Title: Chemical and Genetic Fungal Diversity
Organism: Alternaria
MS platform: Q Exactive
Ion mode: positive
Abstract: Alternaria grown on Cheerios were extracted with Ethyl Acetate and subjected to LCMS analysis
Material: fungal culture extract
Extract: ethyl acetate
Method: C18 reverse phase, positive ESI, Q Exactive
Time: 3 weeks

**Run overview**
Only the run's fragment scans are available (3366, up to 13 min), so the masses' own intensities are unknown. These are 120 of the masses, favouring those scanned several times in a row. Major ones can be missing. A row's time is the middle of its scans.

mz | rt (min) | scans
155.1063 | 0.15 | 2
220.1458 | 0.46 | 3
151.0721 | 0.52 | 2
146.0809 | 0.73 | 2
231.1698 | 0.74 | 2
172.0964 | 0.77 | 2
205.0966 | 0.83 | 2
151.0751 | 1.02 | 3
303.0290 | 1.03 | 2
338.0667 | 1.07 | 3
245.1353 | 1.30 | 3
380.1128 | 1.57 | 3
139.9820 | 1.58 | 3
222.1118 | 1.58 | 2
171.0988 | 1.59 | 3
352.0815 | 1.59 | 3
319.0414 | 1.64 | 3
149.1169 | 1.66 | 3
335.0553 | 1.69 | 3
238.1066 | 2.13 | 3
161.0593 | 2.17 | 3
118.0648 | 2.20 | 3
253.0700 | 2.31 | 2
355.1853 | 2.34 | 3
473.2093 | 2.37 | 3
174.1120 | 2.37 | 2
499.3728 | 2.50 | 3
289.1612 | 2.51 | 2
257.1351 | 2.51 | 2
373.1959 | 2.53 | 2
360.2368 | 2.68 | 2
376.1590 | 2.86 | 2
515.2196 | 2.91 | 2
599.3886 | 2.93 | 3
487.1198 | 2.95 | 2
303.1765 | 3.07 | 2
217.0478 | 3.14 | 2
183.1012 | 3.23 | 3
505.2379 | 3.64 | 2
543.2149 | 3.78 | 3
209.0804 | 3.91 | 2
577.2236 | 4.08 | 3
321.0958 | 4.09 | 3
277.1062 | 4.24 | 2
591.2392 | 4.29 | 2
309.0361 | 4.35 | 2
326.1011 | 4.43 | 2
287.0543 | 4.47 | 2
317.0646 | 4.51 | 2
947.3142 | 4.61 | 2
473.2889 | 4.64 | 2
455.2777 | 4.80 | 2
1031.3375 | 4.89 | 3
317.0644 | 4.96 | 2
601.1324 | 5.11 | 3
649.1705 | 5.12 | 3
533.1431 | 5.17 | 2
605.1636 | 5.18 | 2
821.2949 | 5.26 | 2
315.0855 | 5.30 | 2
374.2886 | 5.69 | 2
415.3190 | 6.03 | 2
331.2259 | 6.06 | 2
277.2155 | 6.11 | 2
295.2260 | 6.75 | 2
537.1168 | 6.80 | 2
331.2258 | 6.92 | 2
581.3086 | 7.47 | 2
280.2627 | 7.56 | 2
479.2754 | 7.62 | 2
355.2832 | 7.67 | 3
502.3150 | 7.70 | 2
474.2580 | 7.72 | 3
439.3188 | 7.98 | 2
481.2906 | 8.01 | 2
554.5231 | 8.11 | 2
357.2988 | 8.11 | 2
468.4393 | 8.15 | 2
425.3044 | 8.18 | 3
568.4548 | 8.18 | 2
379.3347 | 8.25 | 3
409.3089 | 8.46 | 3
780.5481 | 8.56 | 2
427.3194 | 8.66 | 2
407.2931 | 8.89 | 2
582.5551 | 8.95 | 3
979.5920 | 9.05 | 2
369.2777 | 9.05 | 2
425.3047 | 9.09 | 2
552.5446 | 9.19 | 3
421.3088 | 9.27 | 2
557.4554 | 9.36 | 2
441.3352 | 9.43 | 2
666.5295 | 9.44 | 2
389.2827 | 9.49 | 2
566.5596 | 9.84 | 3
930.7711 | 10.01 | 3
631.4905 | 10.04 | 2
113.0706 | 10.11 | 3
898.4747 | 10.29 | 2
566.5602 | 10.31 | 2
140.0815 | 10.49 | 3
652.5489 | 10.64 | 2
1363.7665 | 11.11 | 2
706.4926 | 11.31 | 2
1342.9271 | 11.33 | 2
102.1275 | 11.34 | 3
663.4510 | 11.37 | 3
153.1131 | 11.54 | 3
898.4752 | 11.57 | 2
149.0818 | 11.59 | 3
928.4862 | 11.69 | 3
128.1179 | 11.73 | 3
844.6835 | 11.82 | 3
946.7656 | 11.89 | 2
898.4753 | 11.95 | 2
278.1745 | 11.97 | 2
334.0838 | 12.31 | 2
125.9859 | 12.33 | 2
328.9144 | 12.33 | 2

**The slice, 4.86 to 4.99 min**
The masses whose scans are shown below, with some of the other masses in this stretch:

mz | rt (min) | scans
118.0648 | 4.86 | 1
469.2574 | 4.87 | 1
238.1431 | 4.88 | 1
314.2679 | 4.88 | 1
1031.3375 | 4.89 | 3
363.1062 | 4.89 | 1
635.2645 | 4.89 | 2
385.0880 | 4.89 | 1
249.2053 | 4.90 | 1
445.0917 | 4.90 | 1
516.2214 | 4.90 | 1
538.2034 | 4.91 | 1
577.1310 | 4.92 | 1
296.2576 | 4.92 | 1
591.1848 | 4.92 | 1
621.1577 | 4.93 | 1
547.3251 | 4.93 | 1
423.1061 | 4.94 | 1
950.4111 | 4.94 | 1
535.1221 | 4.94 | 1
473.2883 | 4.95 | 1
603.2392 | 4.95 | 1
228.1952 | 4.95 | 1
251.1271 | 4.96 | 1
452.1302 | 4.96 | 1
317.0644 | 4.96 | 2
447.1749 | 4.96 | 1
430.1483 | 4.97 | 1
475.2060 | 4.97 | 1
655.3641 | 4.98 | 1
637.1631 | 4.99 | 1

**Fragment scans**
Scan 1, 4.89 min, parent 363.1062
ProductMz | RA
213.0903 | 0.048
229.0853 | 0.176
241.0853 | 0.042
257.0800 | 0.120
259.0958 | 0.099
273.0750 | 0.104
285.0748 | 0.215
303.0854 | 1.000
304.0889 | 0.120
Likely formula C18H18O8 ([M+H]+, ion C18H19O8+).
Chance of each structure for C18H18O8 [M+H]+:
COc1cc(O)c(Oc2cc(C)cc(O)c2C(=O)O)c(COC(C)=O)c1 (in silico) 9%
COc1cc(O)c(Oc2cc(C)cc(OC(C)=O)c2C(=O)O)c(CO)c1 (in silico) 5%
none of these 86%
Peaks:
303.0854 = C16H15O6+ (loss of C2H4O2)
285.0748 = C16H13O5+ (loss of C2H6O3)
273.0750 = C15H13O5+ (loss of C3H6O3)
259.0958 = C15H15O4+ (loss of C3H4O4)
257.0800 = C15H13O4+ (loss of C3H6O4)
241.0853 = C15H13O3+ (loss of C3H6O5)
229.0853 = C14H13O3+ (loss of C4H6O5)
213.0903 = C14H13O2+ (loss of C4H6O6)

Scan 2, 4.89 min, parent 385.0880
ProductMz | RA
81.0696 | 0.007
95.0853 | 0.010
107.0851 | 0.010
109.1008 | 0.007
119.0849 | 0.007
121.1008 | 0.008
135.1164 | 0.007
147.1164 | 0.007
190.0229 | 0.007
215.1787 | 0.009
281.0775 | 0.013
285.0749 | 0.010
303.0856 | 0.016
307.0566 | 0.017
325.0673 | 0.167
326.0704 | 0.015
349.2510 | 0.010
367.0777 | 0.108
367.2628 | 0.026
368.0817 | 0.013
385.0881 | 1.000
Comes out with scan 1, and together they fit one molecule, C18H18O8, as [M+H]+ there and [M+Na]+ here. The ion is then C18H18NaO8+.
Chance of each structure for C18H18O8 [M+Na]+:
COc1cc(O)c(Oc2cc(C)cc(O)c2C(=O)O)c(COC(C)=O)c1 (in silico) 11%
none of these 89%
Peaks:
385.0881 = C18H18NaO8+ precursor
367.0777 = C18H16NaO7+ (loss of H2O)
325.0673 = C16H14NaO6+ (loss of C2H4O2)
307.0566 = C16H12NaO5+ (loss of C2H6O3)
303.0856 = C16H15O6+ (loss of C2H3NaO2)
285.0749 = C16H13O5+ (loss of C2H5NaO3)
281.0775 = C15H14NaO4+ (loss of C3H4O4)
147.1164 = C11H15+
135.1164 = C10H15+
121.1008 = C9H13+
119.0849 = C9H11+
109.1008 = C8H13+
107.0851 = C8H11+
95.0853 = C7H11+
81.0696 = C6H9+

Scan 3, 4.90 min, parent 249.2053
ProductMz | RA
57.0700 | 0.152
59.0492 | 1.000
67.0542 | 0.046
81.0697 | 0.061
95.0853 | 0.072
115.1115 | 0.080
Likely formula C13H28O4 ([M+H]+, ion C13H29O4+). Class: Organooxygen compounds.
Chance of each structure for C13H28O4 [M+H]+:
2-[2-(2-butoxypropoxy)propoxy]propan-1-ol, CCCCOC(C)COC(C)COC(C)CO 6%
3-[3-(3-butoxypropoxy)propoxy]propan-1-ol, CCCCOCCCOCCCOCCCO 6%
none of these 88%
Peaks:
115.1115 = C7H15O+ (loss of C6H14O3)
95.0853 = C7H11+
81.0697 = C6H9+
67.0542 = C5H7+
59.0492 = C3H7O+ (loss of C10H22O3)
57.0700 = C4H9+ (loss of C9H20O4)

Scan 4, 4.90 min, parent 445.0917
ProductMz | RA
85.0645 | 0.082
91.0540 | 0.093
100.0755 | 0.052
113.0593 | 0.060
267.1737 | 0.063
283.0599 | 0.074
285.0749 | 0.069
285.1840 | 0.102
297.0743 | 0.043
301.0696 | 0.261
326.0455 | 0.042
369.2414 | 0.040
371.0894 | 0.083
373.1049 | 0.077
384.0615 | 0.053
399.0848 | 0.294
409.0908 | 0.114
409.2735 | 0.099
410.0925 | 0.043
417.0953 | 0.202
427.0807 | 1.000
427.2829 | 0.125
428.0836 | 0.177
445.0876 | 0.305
Losses from the precursor: H2O to 427.0807. Ranked ion formulas (unconfirmed): C25H17O8+ 0.73. If C25H17O8+: fragment formulas: 427.0807 C25H15O7+, 417.0953 C24H17O7+, 399.0848 C24H15O6+, 373.1049 C23H17O5+, 371.0894 C23H15O5+, 297.0743 C17H13O5+, 283.0599 C16H11O5+, 91.0540 C7H7+. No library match.

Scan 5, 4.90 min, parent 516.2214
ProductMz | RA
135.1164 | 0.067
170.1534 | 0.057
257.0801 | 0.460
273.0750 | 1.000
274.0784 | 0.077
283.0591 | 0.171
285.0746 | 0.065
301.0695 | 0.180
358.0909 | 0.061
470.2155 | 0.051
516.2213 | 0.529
The ion is C27H34NO9+.
Peaks:
516.2213 = C27H34NO9+ precursor
470.2155 = C26H32NO7+ (loss of CH2O2)
358.0909 = C18H16NO7+ (loss of C9H18O2)
301.0695 = C16H13O6+
285.0746 = C16H13O5+
283.0591 = C16H11O5+
273.0750 = C15H13O5+
257.0801 = C15H13O4+
170.1534 = C10H20NO+
135.1164 = C10H15+

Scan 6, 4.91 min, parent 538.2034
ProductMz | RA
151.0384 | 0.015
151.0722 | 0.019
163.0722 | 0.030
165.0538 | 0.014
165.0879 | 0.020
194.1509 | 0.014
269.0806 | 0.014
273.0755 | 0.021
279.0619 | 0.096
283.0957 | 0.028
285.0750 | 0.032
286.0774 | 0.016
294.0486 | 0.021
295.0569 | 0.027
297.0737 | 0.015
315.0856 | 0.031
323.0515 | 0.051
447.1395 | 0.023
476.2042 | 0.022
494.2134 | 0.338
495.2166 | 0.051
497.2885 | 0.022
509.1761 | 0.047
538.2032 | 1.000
Likely formula C27H33NO9 ([M+Na]+, ion C27H33NNaO9+).
Peaks:
538.2032 = C27H33NNaO9+ precursor
509.1761 = C26H30NaO9+ (loss of CH3N)
494.2134 = C26H33NNaO7+ (loss of CO2)
476.2042 = C26H31NNaO6+ (loss of CH2O3)
447.1395 = C24H24NaO7+ (loss of C3H9NO2)
323.0515 = C16H12NaO6+
315.0856 = C17H15O6+
295.0569 = C15H12NaO5+
285.0750 = C16H13O5+
283.0957 = C17H15O4+
279.0619 = C15H12NaO4+
273.0755 = C15H13O5+
269.0806 = C16H13O4+
194.1509 = C10H21NNaO+
165.0879 = C8H14NaO2+
165.0538 = C9H9O3+
163.0722 = C8H12NaO2+
151.0722 = C7H12NaO2+
151.0384 = C8H7O3+

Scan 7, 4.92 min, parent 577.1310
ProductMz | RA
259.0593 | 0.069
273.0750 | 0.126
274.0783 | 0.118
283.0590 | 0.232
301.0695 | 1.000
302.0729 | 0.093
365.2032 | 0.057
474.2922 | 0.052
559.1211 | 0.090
Likely formula C30H24O12 ([M+H]+, ion C30H25O12+).
Peaks:
559.1211 = C30H23O11+ (loss of H2O)
301.0695 = C16H13O6+
283.0590 = C16H11O5+
273.0750 = C15H13O5+
259.0593 = C14H11O5+

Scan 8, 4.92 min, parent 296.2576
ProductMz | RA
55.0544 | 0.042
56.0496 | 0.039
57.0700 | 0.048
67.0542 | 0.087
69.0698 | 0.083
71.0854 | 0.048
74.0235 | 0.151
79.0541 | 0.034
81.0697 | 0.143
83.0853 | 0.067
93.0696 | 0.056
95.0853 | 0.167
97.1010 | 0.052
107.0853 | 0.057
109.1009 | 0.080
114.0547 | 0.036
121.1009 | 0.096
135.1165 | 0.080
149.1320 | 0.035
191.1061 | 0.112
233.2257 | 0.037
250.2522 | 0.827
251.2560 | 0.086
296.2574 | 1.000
The ion is C18H34NO2+.
Peaks:
296.2574 = C18H34NO2+ precursor
250.2522 = C17H32N+ (loss of CH2O2)
233.2257 = C17H29+ (loss of CH5NO2)
149.1320 = C11H17+ (loss of C7H17NO2)
135.1165 = C10H15+ (loss of C8H19NO2)
121.1009 = C9H13+ (loss of C9H21NO2)
114.0547 = C5H8NO2+ (loss of C13H26)
109.1009 = C8H13+ (loss of C10H21NO2)
107.0853 = C8H11+ (loss of C10H23NO2)
97.1010 = C7H13+ (loss of C11H21NO2)
95.0853 = C7H11+
93.0696 = C7H9+
83.0853 = C6H11+
81.0697 = C6H9+
79.0541 = C6H7+
74.0235 = C2H4NO2+
71.0854 = C5H11+
69.0698 = C5H9+
67.0542 = C5H7+
57.0700 = C4H9+
56.0496 = C3H6N+
55.0544 = C4H7+

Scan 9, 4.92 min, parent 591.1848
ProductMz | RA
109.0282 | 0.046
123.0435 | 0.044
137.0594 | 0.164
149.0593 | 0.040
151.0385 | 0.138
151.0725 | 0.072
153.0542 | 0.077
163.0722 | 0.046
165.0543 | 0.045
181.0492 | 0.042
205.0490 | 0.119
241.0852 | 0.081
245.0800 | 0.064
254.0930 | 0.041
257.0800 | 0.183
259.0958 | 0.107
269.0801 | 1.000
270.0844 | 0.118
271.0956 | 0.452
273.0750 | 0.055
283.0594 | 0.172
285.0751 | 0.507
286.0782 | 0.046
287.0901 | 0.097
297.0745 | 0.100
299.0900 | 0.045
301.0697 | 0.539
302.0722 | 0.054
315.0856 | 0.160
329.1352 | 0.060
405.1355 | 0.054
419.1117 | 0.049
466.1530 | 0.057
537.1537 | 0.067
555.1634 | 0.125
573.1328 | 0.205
Ion formula probably C32H31O11+.
Chance of each structure for C32H30O11 [M+H]+:
Rivulobirin E, CC(C)(O)C(COc1c2occc2cc2ccc(=O)oc12)OC(C)(C)C(O)COc1c2occc2cc2ccc(=O)oc12 21%
none of these 79%
Peaks:
555.1634 = C32H27O9+ (loss of 2 H2O)
537.1537 = C32H25O8+ (loss of 3 H2O)
419.1117 = C24H19O7+ (loss of C8H12O4)
315.0856 = C17H15O6+
301.0697 = C16H13O6+
299.0900 = C17H15O5+
297.0745 = C17H13O5+
287.0901 = C16H15O5+
285.0751 = C16H13O5+
283.0594 = C16H11O5+
273.0750 = C15H13O5+
271.0956 = C16H15O4+
269.0801 = C16H13O4+
259.0958 = C15H15O4+
257.0800 = C15H13O4+
245.0800 = C14H13O4+
241.0852 = C15H13O3+
205.0490 = C11H9O4+
181.0492 = C9H9O4+
165.0543 = C9H9O3+
153.0542 = C8H9O3+
151.0385 = C8H7O3+
149.0593 = C9H9O2+
137.0594 = C8H9O2+
123.0435 = C7H7O2+
109.0282 = C6H5O2+

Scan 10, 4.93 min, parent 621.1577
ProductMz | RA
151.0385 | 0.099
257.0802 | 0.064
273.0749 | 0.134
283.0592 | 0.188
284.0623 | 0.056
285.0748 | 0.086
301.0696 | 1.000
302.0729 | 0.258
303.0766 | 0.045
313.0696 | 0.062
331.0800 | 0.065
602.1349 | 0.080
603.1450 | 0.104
Likely formula C32H28O13 ([M+H]+, ion C32H29O13+).
Peaks:
331.0800 = C17H15O7+
313.0696 = C17H13O6+
301.0696 = C16H13O6+
285.0748 = C16H13O5+
283.0592 = C16H11O5+
273.0749 = C15H13O5+
257.0802 = C15H13O4+
151.0385 = C8H7O3+

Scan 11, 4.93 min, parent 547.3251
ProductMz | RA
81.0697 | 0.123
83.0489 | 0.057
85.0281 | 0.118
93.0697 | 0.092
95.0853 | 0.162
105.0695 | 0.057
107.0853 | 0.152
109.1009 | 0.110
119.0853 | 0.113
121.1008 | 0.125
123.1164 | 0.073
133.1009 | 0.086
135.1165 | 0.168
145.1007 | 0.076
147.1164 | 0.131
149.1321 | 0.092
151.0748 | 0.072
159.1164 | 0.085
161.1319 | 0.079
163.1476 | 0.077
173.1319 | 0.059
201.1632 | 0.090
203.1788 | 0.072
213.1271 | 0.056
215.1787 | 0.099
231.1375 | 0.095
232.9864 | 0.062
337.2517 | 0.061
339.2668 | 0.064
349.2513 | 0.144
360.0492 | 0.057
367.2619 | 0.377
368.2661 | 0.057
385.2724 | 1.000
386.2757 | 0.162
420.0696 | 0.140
Likely formula C31H46O8 ([M+H]+, ion C31H47O8+).
Peaks:
385.2724 = C25H37O3+ (loss of C6H10O5)
367.2619 = C25H35O2+ (loss of C6H12O6)
349.2513 = C25H33O+ (loss of C6H14O7)
339.2668 = C24H35O+
337.2517 = C24H33O+
231.1375 = C15H19O2+
215.1787 = C16H23+
213.1271 = C15H17O+
203.1788 = C15H23+
201.1632 = C15H21+
173.1319 = C13H17+
163.1476 = C12H19+
161.1319 = C12H17+
159.1164 = C12H15+
151.0748 = C9H11O2+
149.1321 = C11H17+
147.1164 = C11H15+
145.1007 = C11H13+
135.1165 = C10H15+
133.1009 = C10H13+
123.1164 = C9H15+
121.1008 = C9H13+
119.0853 = C9H11+
109.1009 = C8H13+
107.0853 = C8H11+
105.0695 = C8H9+
95.0853 = C7H11+
93.0697 = C7H9+
85.0281 = C4H5O2+
83.0489 = C5H7O+
81.0697 = C6H9+

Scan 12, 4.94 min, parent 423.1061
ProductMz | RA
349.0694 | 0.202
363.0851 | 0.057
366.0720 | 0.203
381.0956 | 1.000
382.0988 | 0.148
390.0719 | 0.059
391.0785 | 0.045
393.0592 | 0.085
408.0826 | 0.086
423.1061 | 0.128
The ion is C23H19O8+.
Peaks:
423.1061 = C23H19O8+ precursor
393.0592 = C21H13O8+ (loss of C2H6)
381.0956 = C21H17O7+ (loss of C2H2O)
366.0720 = C20H14O7+•
363.0851 = C21H15O6+ (loss of C2H4O2)
349.0694 = C20H13O6+ (loss of C3H6O2)

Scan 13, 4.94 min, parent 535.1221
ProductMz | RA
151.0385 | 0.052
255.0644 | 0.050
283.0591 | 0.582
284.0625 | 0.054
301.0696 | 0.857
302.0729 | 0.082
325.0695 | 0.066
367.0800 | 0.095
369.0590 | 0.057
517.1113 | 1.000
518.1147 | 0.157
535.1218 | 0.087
The ion is C28H23O11+.
Peaks:
535.1218 = C28H23O11+ precursor
517.1113 = C28H21O10+ (loss of H2O)
369.0590 = C19H13O8+ (loss of C9H10O3)
367.0800 = C20H15O7+ (loss of C8H8O4)
325.0695 = C18H13O6+
301.0696 = C16H13O6+
283.0591 = C16H11O5+
255.0644 = C15H11O4+
151.0385 = C8H7O3+

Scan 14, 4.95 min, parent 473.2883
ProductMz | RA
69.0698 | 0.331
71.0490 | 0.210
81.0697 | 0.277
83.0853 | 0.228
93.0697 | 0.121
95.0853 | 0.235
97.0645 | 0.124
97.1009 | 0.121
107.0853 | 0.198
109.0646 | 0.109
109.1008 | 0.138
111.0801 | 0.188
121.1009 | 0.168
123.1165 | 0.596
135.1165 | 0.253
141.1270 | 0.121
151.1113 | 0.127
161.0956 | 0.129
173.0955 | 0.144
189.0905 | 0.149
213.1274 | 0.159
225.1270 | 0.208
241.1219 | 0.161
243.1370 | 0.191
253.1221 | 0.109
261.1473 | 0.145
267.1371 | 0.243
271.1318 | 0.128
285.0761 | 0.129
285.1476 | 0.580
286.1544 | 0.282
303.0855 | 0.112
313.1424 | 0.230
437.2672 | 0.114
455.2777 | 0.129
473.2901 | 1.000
The ion is C28H41O6+.
Peaks:
473.2901 = C28H41O6+ precursor
455.2777 = C28H39O5+ (loss of H2O)
437.2672 = C28H37O4+ (loss of 2 H2O)
313.1424 = C19H21O4+ (loss of C9H20O2)
303.0855 = C16H15O6+ (loss of C12H26)
285.1476 = C18H21O3+ (loss of C10H20O3)
271.1318 = C17H19O3+
267.1371 = C18H19O2+
261.1473 = C16H21O3+
253.1221 = C17H17O2+
243.1370 = C16H19O2+
241.1219 = C16H17O2+
225.1270 = C16H17O+
213.1274 = C15H17O+
189.0905 = C12H13O2+
173.0955 = C12H13O+
161.0956 = C11H13O+
151.1113 = C10H15O+
141.1270 = C9H17O+
135.1165 = C10H15+
123.1165 = C9H15+
121.1009 = C9H13+
111.0801 = C7H11O+
109.1008 = C8H13+
109.0646 = C7H9O+
107.0853 = C8H11+
97.1009 = C7H13+
97.0645 = C6H9O+
95.0853 = C7H11+
93.0697 = C7H9+
83.0853 = C6H11+
81.0697 = C6H9+
71.0490 = C4H7O+
69.0698 = C5H9+

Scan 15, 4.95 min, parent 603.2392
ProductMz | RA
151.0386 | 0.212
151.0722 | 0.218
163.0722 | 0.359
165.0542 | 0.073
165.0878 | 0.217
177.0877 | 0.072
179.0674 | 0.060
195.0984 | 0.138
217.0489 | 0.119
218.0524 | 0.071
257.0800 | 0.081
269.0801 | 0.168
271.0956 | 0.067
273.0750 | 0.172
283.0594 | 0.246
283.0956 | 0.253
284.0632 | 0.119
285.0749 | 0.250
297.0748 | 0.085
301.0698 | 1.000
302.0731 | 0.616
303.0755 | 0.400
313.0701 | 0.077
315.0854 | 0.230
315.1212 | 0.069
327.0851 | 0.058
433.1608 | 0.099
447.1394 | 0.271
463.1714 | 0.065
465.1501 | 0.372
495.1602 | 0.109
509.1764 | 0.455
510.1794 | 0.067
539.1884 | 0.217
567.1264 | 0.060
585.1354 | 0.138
Ion formula probably C29H40NaO12+.
Peaks:
327.0851 = C18H15O6+
315.1212 = C18H19O5+
315.0854 = C17H15O6+
313.0701 = C17H13O6+
301.0698 = C16H13O6+
297.0748 = C17H13O5+
285.0749 = C16H13O5+
283.0956 = C17H15O4+
283.0594 = C16H11O5+
273.0750 = C15H13O5+
271.0956 = C16H15O4+
269.0801 = C16H13O4+
257.0800 = C15H13O4+
217.0489 = C12H9O4+
195.0984 = C9H16NaO3+
179.0674 = C8H12NaO3+
177.0877 = C9H14NaO2+
165.0878 = C8H14NaO2+
165.0542 = C9H9O3+
163.0722 = C8H12NaO2+
151.0722 = C7H12NaO2+
151.0386 = C8H7O3+

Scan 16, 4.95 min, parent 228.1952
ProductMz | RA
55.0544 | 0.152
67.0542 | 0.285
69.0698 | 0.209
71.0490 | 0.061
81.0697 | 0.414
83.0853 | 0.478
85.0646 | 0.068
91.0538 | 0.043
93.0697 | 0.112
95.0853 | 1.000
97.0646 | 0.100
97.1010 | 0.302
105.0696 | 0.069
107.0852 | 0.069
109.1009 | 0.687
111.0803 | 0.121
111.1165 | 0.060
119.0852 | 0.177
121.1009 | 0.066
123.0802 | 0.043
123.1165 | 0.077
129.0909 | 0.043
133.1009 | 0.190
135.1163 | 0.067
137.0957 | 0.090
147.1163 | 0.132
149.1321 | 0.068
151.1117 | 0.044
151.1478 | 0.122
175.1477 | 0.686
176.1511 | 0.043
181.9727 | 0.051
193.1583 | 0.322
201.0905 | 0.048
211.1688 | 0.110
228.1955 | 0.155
The ion is C13H26NO2+. Class: Fatty Acyls.
Peaks:
228.1955 = C13H26NO2+ precursor
211.1688 = C13H23O2+ (loss of NH3)
193.1583 = C13H21O+ (loss of H2O + NH3)
175.1477 = C13H19+ (loss of 2 H2O + NH3)
151.1478 = C11H19+ (loss of C2H7NO2)
151.1117 = C10H15O+
149.1321 = C11H17+
147.1163 = C11H15+
135.1163 = C10H15+
133.1009 = C10H13+
129.0909 = C7H13O2+ (loss of C6H13N)
123.1165 = C9H15+ (loss of C4H11NO2)
123.0802 = C8H11O+
121.1009 = C9H13+
119.0852 = C9H11+
111.1165 = C8H15+ (loss of C5H11NO2)
111.0803 = C7H11O+ (loss of C6H15NO)
109.1009 = C8H13+ (loss of C5H13NO2)
107.0852 = C8H11+
105.0696 = C8H9+
97.1010 = C7H13+ (loss of C6H13NO2)
97.0646 = C6H9O+ (loss of C7H17NO)
95.0853 = C7H11+ (loss of C6H15NO2)
93.0697 = C7H9+
91.0538 = C7H7+
85.0646 = C5H9O+ (loss of C8H17NO)
83.0853 = C6H11+ (loss of C7H15NO2)
81.0697 = C6H9+ (loss of C7H17NO2)
71.0490 = C4H7O+ (loss of C9H19NO)
69.0698 = C5H9+ (loss of C8H17NO2)
67.0542 = C5H7+ (loss of C8H19NO2)
55.0544 = C4H7+ (loss of C9H19NO2)

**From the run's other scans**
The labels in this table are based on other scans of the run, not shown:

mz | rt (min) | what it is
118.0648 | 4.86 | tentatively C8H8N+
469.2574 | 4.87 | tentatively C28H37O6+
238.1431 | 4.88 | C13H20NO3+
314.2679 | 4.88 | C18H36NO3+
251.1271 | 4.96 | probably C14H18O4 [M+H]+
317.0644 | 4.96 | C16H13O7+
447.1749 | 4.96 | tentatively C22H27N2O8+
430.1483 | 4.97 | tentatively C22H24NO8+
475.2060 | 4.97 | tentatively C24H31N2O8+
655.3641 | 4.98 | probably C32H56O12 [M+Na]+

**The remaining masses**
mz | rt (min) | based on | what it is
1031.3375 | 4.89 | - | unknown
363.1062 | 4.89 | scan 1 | probably C18H18O8 [M+H]+
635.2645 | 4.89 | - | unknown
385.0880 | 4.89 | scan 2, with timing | probably [M+Na]+ of the molecule that gives 363.1062 (C18H18O8)
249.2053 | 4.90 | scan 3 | probably C13H28O4 [M+H]+
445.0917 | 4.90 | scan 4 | unknown
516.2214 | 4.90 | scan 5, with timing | probably [M+H]+ of the molecule that gives 538.2034 (C27H33NO9)
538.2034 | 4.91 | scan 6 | probably C27H33NO9 [M+Na]+
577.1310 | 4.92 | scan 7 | probably C30H24O12 [M+H]+
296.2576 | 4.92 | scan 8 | C18H34NO2+
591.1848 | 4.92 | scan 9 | tentatively C32H31O11+
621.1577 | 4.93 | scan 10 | probably C32H28O13 [M+H]+
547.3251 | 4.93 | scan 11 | probably C31H46O8 [M+H]+
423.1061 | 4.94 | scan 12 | C23H19O8+
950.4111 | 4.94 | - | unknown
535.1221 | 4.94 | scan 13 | C28H23O11+
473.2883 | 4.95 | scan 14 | C28H41O6+
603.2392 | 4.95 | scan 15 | tentatively C29H40NaO12+
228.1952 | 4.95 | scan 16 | C13H26NO2+
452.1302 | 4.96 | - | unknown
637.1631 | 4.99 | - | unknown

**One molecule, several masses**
- At 4.89 min, 2 masses probably come from one molecule, C18H18O8: 363.1062 [M+H]+ and 385.0880 [M+Na]+.
- At 4.91 min, 2 masses probably come from one molecule, C27H33NO9: 538.2034 [M+Na]+ and 516.2214 [M+H]+.